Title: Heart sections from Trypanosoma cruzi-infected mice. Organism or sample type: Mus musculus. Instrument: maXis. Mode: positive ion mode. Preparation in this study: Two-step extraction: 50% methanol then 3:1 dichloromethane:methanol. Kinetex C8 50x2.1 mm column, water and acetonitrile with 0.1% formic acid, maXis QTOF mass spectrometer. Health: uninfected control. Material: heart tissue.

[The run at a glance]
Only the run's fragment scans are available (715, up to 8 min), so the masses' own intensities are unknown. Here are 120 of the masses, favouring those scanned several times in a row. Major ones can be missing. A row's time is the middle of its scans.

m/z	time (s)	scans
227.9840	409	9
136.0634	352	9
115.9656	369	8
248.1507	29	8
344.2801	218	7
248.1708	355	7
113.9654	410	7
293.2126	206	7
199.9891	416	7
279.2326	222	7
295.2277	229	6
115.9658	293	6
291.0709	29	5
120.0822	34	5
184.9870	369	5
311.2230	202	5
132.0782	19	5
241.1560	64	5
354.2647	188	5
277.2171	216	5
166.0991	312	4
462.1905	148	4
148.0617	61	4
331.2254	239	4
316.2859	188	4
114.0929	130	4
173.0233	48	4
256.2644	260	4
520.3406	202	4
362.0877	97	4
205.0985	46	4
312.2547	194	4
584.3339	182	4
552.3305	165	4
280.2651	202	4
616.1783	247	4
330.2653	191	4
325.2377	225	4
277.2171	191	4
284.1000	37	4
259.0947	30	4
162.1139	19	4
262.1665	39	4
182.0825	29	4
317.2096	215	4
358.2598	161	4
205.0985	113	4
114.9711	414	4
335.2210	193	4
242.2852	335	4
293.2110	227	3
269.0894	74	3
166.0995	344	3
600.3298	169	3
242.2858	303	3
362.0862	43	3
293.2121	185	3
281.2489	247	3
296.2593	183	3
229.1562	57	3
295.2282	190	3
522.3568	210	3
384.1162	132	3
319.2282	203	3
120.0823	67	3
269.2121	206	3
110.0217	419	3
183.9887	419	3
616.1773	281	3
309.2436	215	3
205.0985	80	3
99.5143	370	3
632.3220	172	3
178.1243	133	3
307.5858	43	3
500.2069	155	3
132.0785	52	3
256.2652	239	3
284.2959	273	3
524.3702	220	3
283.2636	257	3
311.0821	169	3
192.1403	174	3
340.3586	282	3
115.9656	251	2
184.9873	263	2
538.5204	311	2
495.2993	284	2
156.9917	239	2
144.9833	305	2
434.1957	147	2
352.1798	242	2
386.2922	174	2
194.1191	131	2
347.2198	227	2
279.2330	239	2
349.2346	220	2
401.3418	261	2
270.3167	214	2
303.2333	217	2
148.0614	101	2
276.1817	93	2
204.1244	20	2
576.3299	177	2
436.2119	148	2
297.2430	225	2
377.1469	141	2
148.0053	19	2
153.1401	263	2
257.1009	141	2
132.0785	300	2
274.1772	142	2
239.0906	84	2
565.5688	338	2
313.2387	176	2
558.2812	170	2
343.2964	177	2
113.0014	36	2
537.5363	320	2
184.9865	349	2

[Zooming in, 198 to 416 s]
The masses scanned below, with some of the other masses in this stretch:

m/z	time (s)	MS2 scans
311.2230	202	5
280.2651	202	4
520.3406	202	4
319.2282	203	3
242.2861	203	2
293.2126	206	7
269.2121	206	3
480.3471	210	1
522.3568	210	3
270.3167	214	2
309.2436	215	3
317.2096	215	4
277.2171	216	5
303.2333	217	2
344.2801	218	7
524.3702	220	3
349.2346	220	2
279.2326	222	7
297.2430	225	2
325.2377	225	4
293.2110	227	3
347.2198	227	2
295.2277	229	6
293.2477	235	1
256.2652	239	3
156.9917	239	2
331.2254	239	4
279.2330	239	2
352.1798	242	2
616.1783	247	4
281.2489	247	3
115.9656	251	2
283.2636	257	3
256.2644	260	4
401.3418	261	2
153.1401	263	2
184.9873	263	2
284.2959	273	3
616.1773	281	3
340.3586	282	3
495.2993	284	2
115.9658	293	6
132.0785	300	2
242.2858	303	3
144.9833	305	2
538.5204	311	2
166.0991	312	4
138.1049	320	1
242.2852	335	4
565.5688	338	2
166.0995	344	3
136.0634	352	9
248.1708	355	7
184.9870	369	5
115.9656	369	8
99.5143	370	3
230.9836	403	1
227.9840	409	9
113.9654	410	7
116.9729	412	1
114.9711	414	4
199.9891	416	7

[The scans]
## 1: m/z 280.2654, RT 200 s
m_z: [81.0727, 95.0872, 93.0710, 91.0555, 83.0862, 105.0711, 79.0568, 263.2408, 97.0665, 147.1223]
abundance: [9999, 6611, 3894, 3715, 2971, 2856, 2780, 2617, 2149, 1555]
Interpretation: Ion formula C18H34NO+; adduct and structure open.
Peak formulas, by exact mass:
- 263.2408 C18H31O+ loss of NH3
- 105.0711 C8H9+
- 97.0665 C6H9O+ loss of C12H25N
- 95.0872 C7H11+ loss of C11H23NO
- 93.0710 C7H9+ loss of C11H25NO
- 91.0555 C7H7+
- 83.0862 C6H11+ loss of C12H23NO

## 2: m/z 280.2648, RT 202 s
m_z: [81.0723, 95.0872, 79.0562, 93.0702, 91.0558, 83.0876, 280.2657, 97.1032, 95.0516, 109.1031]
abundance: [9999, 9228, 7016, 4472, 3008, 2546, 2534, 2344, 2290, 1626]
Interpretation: Ion formula C18H34NO+; adduct and structure open.
Peak formulas, by exact mass:
- 280.2657 precursor
- 109.1031 C8H13+ loss of C10H21NO
- 97.1032 C7H13+ loss of C11H21NO
- 95.0872 C7H11+ loss of C11H23NO
- 95.0516 C6H7O+ loss of C12H27N
- 93.0702 C7H9+ loss of C11H25NO
- 91.0558 C7H7+
- 83.0876 C6H11+ loss of C12H23NO
- 81.0723 C6H9+ loss of C12H25NO
- 79.0562 C6H7+

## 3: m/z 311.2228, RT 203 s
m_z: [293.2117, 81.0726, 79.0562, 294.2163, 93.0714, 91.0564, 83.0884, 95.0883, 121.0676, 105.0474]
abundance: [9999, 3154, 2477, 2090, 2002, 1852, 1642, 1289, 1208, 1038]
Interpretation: C18H31O4+; most likely C18H30O4 as [M+H]+. No structure assigned.
Peak formulas, by exact mass:
- 293.2117 C18H29O3+ loss of H2O
- 121.0676 C8H9O+ loss of C10H22O3
- 93.0714 C7H9+
- 91.0564 C7H7+
- 79.0562 C6H7+

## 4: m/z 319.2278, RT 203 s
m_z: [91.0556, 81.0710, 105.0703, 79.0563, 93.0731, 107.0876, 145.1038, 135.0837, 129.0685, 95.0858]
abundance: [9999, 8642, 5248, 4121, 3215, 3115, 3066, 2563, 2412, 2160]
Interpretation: Ion formula C20H31O3+; adduct and structure open.
Peak formulas, by exact mass:
- 145.1038 C11H13+ loss of C9H18O3
- 107.0876 C8H11+
- 105.0703 C8H9+
- 95.0858 C7H11+
- 91.0556 C7H7+
- 81.0710 C6H9+
- 79.0563 C6H7+

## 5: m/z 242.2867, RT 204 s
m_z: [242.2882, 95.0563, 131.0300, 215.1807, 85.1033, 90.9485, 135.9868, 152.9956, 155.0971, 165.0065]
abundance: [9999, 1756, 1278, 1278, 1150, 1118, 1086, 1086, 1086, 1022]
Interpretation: Ion formula probably C16H36N+. A better scan would help confirm this.

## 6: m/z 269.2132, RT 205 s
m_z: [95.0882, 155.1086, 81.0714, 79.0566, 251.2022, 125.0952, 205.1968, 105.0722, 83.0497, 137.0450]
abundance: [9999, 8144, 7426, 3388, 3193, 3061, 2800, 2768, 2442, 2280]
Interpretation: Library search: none. No formula scored well. By mass alone: 81.0714 C6H9+, 79.0566 C6H7+.

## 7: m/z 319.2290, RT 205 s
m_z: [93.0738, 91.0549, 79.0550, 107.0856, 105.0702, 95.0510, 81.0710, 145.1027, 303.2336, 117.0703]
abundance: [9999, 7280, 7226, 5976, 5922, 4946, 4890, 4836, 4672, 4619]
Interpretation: Ion formula probably C20H31O3+.
Peak formulas, by exact mass:
- 145.1027 C11H13+ loss of C9H18O3
- 117.0703 C9H9+
- 107.0856 C8H11+
- 105.0702 C8H9+
- 95.0510 C6H7O+
- 91.0549 C7H7+
- 81.0710 C6H9+
- 79.0550 C6H7+

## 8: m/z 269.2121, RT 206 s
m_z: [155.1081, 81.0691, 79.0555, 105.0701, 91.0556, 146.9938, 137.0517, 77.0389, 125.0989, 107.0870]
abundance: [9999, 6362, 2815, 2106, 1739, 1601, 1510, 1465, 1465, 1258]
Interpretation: Ion formula probably C16H29O3+.
Peak formulas, by exact mass:
- 155.1081 C9H15O2+ loss of C7H14O
- 125.0989 C8H13O+ loss of C8H16O2
- 107.0870 C8H11+ loss of C8H18O3
- 105.0701 C8H9+
- 91.0556 C7H7+
- 81.0691 C6H9+ loss of C10H20O3
- 79.0555 C6H7+ loss of C10H22O3
- 77.0389 C6H5+

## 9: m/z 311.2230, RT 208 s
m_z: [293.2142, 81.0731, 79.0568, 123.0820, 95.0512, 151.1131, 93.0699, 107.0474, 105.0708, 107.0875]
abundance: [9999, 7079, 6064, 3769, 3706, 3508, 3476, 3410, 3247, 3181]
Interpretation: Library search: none. No formula scored well. Neutral losses: H2O to 293.2142. By mass alone: 107.0875 C8H11+.

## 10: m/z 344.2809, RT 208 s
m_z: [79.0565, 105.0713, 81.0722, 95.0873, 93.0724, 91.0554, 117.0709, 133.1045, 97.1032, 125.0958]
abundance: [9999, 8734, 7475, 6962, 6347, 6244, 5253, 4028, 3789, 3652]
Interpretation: C19H38NO4+; most likely C19H34O4 as [M+NH4]+. No structure assigned.
Peak formulas, by exact mass:
- 125.0958 C8H13O+
- 117.0709 C9H9+
- 105.0713 C8H9+
- 97.1032 C7H13+
- 95.0873 C7H11+
- 93.0724 C7H9+
- 91.0554 C7H7+
- 81.0722 C6H9+
- 79.0565 C6H7+

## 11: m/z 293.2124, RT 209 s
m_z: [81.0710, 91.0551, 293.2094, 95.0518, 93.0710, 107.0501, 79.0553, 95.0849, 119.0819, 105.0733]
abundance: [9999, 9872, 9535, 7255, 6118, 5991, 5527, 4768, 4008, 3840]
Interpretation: Comes out with scan 3, and together they fit one molecule, C18H30O4, as [M+H]+ there and [M+H-H2O]+ here. Without that clue: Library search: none. No formula scored well. By mass alone: 93.0710 C7H9+, 81.0710 C6H9+, 79.0553 C6H7+.

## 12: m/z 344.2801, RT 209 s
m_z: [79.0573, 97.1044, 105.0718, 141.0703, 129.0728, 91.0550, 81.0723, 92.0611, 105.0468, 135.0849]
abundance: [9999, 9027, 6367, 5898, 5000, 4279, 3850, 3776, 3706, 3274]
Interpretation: Ion formula probably C19H38NO4+. A better scan would help confirm this.

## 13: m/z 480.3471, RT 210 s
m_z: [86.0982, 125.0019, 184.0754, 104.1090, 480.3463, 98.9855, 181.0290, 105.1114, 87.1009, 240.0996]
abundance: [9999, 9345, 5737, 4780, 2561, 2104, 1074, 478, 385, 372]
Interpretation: Ion formula C24H51NO6P+; adduct and structure open. Class: Glycerophospholipids.
Peak formulas, by exact mass:
- 480.3463 precursor
- 184.0754 C5H15NO4P+
- 125.0019 C2H6O4P+
- 104.1090 C5H14NO+
- 98.9855 H4O4P+
- 86.0982 C5H12N+

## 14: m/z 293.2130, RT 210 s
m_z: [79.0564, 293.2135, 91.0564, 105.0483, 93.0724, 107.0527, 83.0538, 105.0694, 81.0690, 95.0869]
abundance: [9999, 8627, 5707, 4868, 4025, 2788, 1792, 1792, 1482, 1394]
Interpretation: Appears at about the same time as scan 3, and the two masses fit one molecule, C18H30O4, as [M+H]+ there and [M+H-H2O]+ here. That would make the ion C18H29O3+.
Peak formulas, by exact mass:
- 293.2135 precursor
- 105.0694 C8H9+ loss of C10H20O3
- 95.0869 C7H11+ loss of C11H18O3
- 93.0724 C7H9+
- 91.0564 C7H7+
- 79.0564 C6H7+

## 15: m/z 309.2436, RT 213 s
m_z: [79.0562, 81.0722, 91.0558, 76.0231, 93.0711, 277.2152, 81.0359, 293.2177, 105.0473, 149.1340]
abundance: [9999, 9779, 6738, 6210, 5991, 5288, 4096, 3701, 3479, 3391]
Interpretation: Ion formula probably C19H33O3+.

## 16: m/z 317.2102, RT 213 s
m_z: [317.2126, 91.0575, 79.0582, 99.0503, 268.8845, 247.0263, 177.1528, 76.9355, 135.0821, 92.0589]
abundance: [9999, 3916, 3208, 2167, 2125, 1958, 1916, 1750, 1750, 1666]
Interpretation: Ion formula C20H29O3+; adduct and structure open. A better scan would help confirm this.

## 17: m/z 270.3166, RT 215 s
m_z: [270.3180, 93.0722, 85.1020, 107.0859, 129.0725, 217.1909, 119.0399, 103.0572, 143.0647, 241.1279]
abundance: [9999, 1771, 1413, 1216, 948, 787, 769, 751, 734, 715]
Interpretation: Ion formula probably C18H40N+.

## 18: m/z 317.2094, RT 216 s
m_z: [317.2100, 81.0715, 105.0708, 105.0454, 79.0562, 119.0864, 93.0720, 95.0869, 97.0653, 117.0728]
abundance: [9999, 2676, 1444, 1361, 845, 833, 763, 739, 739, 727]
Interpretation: Ion formula probably C18H30NaO3+. Another ion of the same compound would help confirm this.
Peak formulas, by exact mass:
- 317.2100 precursor
- 119.0864 C9H11+ loss of C9H19NaO3
- 105.0708 C8H9+
- 97.0653 C6H9O+
- 95.0869 C7H11+
- 93.0720 C7H9+
- 81.0715 C6H9+
- 79.0562 C6H7+

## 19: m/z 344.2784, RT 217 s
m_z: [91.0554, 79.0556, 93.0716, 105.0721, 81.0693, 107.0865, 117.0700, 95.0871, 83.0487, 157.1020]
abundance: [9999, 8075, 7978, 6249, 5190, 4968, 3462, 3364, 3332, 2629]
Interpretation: C19H38NO4+; most likely C19H34O4 as [M+NH4]+. No structure assigned.
Peak formulas, by exact mass:
- 157.1020 C12H13+
- 117.0700 C9H9+
- 107.0865 C8H11+
- 105.0721 C8H9+
- 95.0871 C7H11+
- 93.0716 C7H9+
- 91.0554 C7H7+
- 83.0487 C5H7O+
- 81.0693 C6H9+
- 79.0556 C6H7+

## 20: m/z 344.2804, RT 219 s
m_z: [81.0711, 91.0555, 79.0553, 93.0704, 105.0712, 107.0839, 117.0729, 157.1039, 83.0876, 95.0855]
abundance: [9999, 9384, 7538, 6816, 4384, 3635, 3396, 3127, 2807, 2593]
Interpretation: Ion formula probably C19H38NO4+.
Peak formulas, by exact mass:
- 157.1039 C12H13+
- 105.0712 C8H9+
- 95.0855 C7H11+
- 93.0704 C7H9+
- 91.0555 C7H7+
- 83.0876 C6H11+
- 81.0711 C6H9+
- 79.0553 C6H7+

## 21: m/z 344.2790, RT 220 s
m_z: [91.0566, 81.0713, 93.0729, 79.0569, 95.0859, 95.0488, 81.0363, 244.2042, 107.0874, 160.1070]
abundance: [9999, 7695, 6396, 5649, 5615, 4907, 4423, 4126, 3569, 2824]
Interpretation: Ion formula probably C19H38NO4+.
Peak formulas, by exact mass:
- 107.0874 C8H11+
- 95.0859 C7H11+
- 95.0488 C6H7O+
- 91.0566 C7H7+
- 81.0713 C6H9+

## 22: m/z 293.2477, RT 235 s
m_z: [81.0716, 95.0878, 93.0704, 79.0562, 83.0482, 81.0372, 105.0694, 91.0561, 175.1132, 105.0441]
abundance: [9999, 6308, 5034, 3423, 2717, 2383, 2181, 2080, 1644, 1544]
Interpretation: Ion formula C19H33O2+; adduct and structure open.
Peak formulas, by exact mass:
- 105.0694 C8H9+ loss of C11H24O2
- 95.0878 C7H11+ loss of C12H22O2
- 93.0704 C7H9+
- 91.0561 C7H7+
- 81.0716 C6H9+
- 79.0562 C6H7+

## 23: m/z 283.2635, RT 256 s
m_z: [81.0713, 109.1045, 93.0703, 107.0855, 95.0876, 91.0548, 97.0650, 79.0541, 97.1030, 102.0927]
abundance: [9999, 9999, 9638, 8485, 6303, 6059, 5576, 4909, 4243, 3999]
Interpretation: Ion formula C18H35O2+; adduct and structure open.
Chance of each structure for C18H34O2 [M+H]+:
- 5-tetradecyloxolan-2-one, CCCCCCCCCCCCCCC1CCC(=O)O1, p=0.05
- none of these, p=0.95
Peak formulas, by exact mass:
- 107.0855 C8H11+
- 97.1030 C7H13+ loss of C11H22O2
- 97.0650 C6H9O+ loss of C12H26O
- 95.0876 C7H11+ loss of C11H24O2
- 93.0703 C7H9+
- 91.0548 C7H7+
- 81.0713 C6H9+
- 79.0541 C6H7+

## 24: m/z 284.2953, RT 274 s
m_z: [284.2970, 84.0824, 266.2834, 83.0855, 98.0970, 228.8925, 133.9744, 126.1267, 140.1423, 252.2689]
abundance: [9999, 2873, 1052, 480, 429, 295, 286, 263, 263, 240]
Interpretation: Ion formula C18H38NO+; adduct and structure open.
Peak formulas, by exact mass:
- 284.2970 precursor
- 252.2689 C17H34N+ loss of CH4O
- 98.0970 C6H12N+ loss of C12H26O
- 84.0824 C5H10N+
- 83.0855 C6H11+

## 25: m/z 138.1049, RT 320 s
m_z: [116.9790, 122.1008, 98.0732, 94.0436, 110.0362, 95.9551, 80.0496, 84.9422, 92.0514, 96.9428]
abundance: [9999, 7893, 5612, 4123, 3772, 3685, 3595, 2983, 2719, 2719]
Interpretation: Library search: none. No formula scored well.

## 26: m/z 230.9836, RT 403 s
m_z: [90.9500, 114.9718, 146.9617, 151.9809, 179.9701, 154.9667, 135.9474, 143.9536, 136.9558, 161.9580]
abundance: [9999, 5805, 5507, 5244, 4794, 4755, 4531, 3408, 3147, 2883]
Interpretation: Reads as inorganic or metal-containing ion.

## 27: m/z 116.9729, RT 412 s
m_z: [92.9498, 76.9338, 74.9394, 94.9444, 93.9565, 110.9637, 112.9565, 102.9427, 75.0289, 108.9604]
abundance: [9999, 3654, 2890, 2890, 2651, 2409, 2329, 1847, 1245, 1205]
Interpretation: Reads as inorganic or metal-containing ion.

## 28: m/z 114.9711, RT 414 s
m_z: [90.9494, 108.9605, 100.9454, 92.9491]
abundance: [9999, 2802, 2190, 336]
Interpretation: Reads as inorganic or metal-containing ion.

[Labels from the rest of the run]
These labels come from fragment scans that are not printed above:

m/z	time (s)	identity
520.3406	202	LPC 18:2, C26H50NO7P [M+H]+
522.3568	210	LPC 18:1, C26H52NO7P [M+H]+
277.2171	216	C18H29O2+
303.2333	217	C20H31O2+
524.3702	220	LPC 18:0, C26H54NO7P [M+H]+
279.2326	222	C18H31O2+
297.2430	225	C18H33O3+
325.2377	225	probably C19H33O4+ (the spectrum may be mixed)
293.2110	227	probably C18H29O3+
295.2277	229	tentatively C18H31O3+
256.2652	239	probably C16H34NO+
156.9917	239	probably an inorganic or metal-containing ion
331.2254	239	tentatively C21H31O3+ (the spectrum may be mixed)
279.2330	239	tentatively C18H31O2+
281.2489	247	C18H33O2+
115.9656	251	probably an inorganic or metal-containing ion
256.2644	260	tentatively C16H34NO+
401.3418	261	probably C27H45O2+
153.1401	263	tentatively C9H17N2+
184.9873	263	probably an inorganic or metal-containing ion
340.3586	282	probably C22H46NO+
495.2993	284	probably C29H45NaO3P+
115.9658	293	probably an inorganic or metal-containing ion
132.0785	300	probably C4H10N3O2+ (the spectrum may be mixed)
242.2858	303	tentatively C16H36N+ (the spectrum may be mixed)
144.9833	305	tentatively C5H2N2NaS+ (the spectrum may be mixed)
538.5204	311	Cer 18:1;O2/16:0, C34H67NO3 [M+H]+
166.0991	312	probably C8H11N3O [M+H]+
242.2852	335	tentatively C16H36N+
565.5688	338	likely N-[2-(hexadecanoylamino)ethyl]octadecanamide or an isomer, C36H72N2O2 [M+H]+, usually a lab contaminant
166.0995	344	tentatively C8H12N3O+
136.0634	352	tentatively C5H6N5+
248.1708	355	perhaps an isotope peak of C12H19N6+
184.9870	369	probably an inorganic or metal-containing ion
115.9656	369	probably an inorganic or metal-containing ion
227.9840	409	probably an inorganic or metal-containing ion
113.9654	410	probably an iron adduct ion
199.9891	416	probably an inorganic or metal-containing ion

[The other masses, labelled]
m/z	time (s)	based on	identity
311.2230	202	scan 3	probably C18H30O4 [M+H]+
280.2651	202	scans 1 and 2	C18H34NO+
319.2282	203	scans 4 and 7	C20H31O3+
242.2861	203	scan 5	tentatively C16H36N+
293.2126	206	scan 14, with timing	probably [M+H-H2O]+ of the molecule that gives 311.2230 (C18H30O4)
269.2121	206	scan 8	tentatively C16H29O3+
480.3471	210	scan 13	C24H51NO6P+
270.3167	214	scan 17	tentatively C18H40N+
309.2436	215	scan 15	tentatively C19H33O3+
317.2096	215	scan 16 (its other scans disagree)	probably C20H29O3+
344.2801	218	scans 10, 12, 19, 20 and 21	probably C19H34O4 [M+NH4]+
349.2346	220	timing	probably [M+Na]+ of the molecule that gives 344.2801 (C19H34O4)
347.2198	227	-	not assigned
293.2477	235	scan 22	C19H33O2+
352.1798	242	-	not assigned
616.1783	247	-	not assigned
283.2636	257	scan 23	C18H35O2+
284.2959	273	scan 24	C18H38NO+
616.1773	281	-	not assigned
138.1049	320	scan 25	not assigned
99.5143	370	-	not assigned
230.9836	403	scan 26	probably an inorganic or metal-containing ion
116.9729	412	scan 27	probably an inorganic or metal-containing ion
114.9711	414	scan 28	probably an inorganic or metal-containing ion

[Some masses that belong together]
- At 202 s, 2 masses probably come from one molecule, C18H30O4: 311.2230 [M+H]+ and 293.2126 [M+H-H2O]+.
- At 218 s, 2 masses probably come from one molecule, C19H34O4: 344.2801 [M+NH4]+ and 349.2346 [M+Na]+.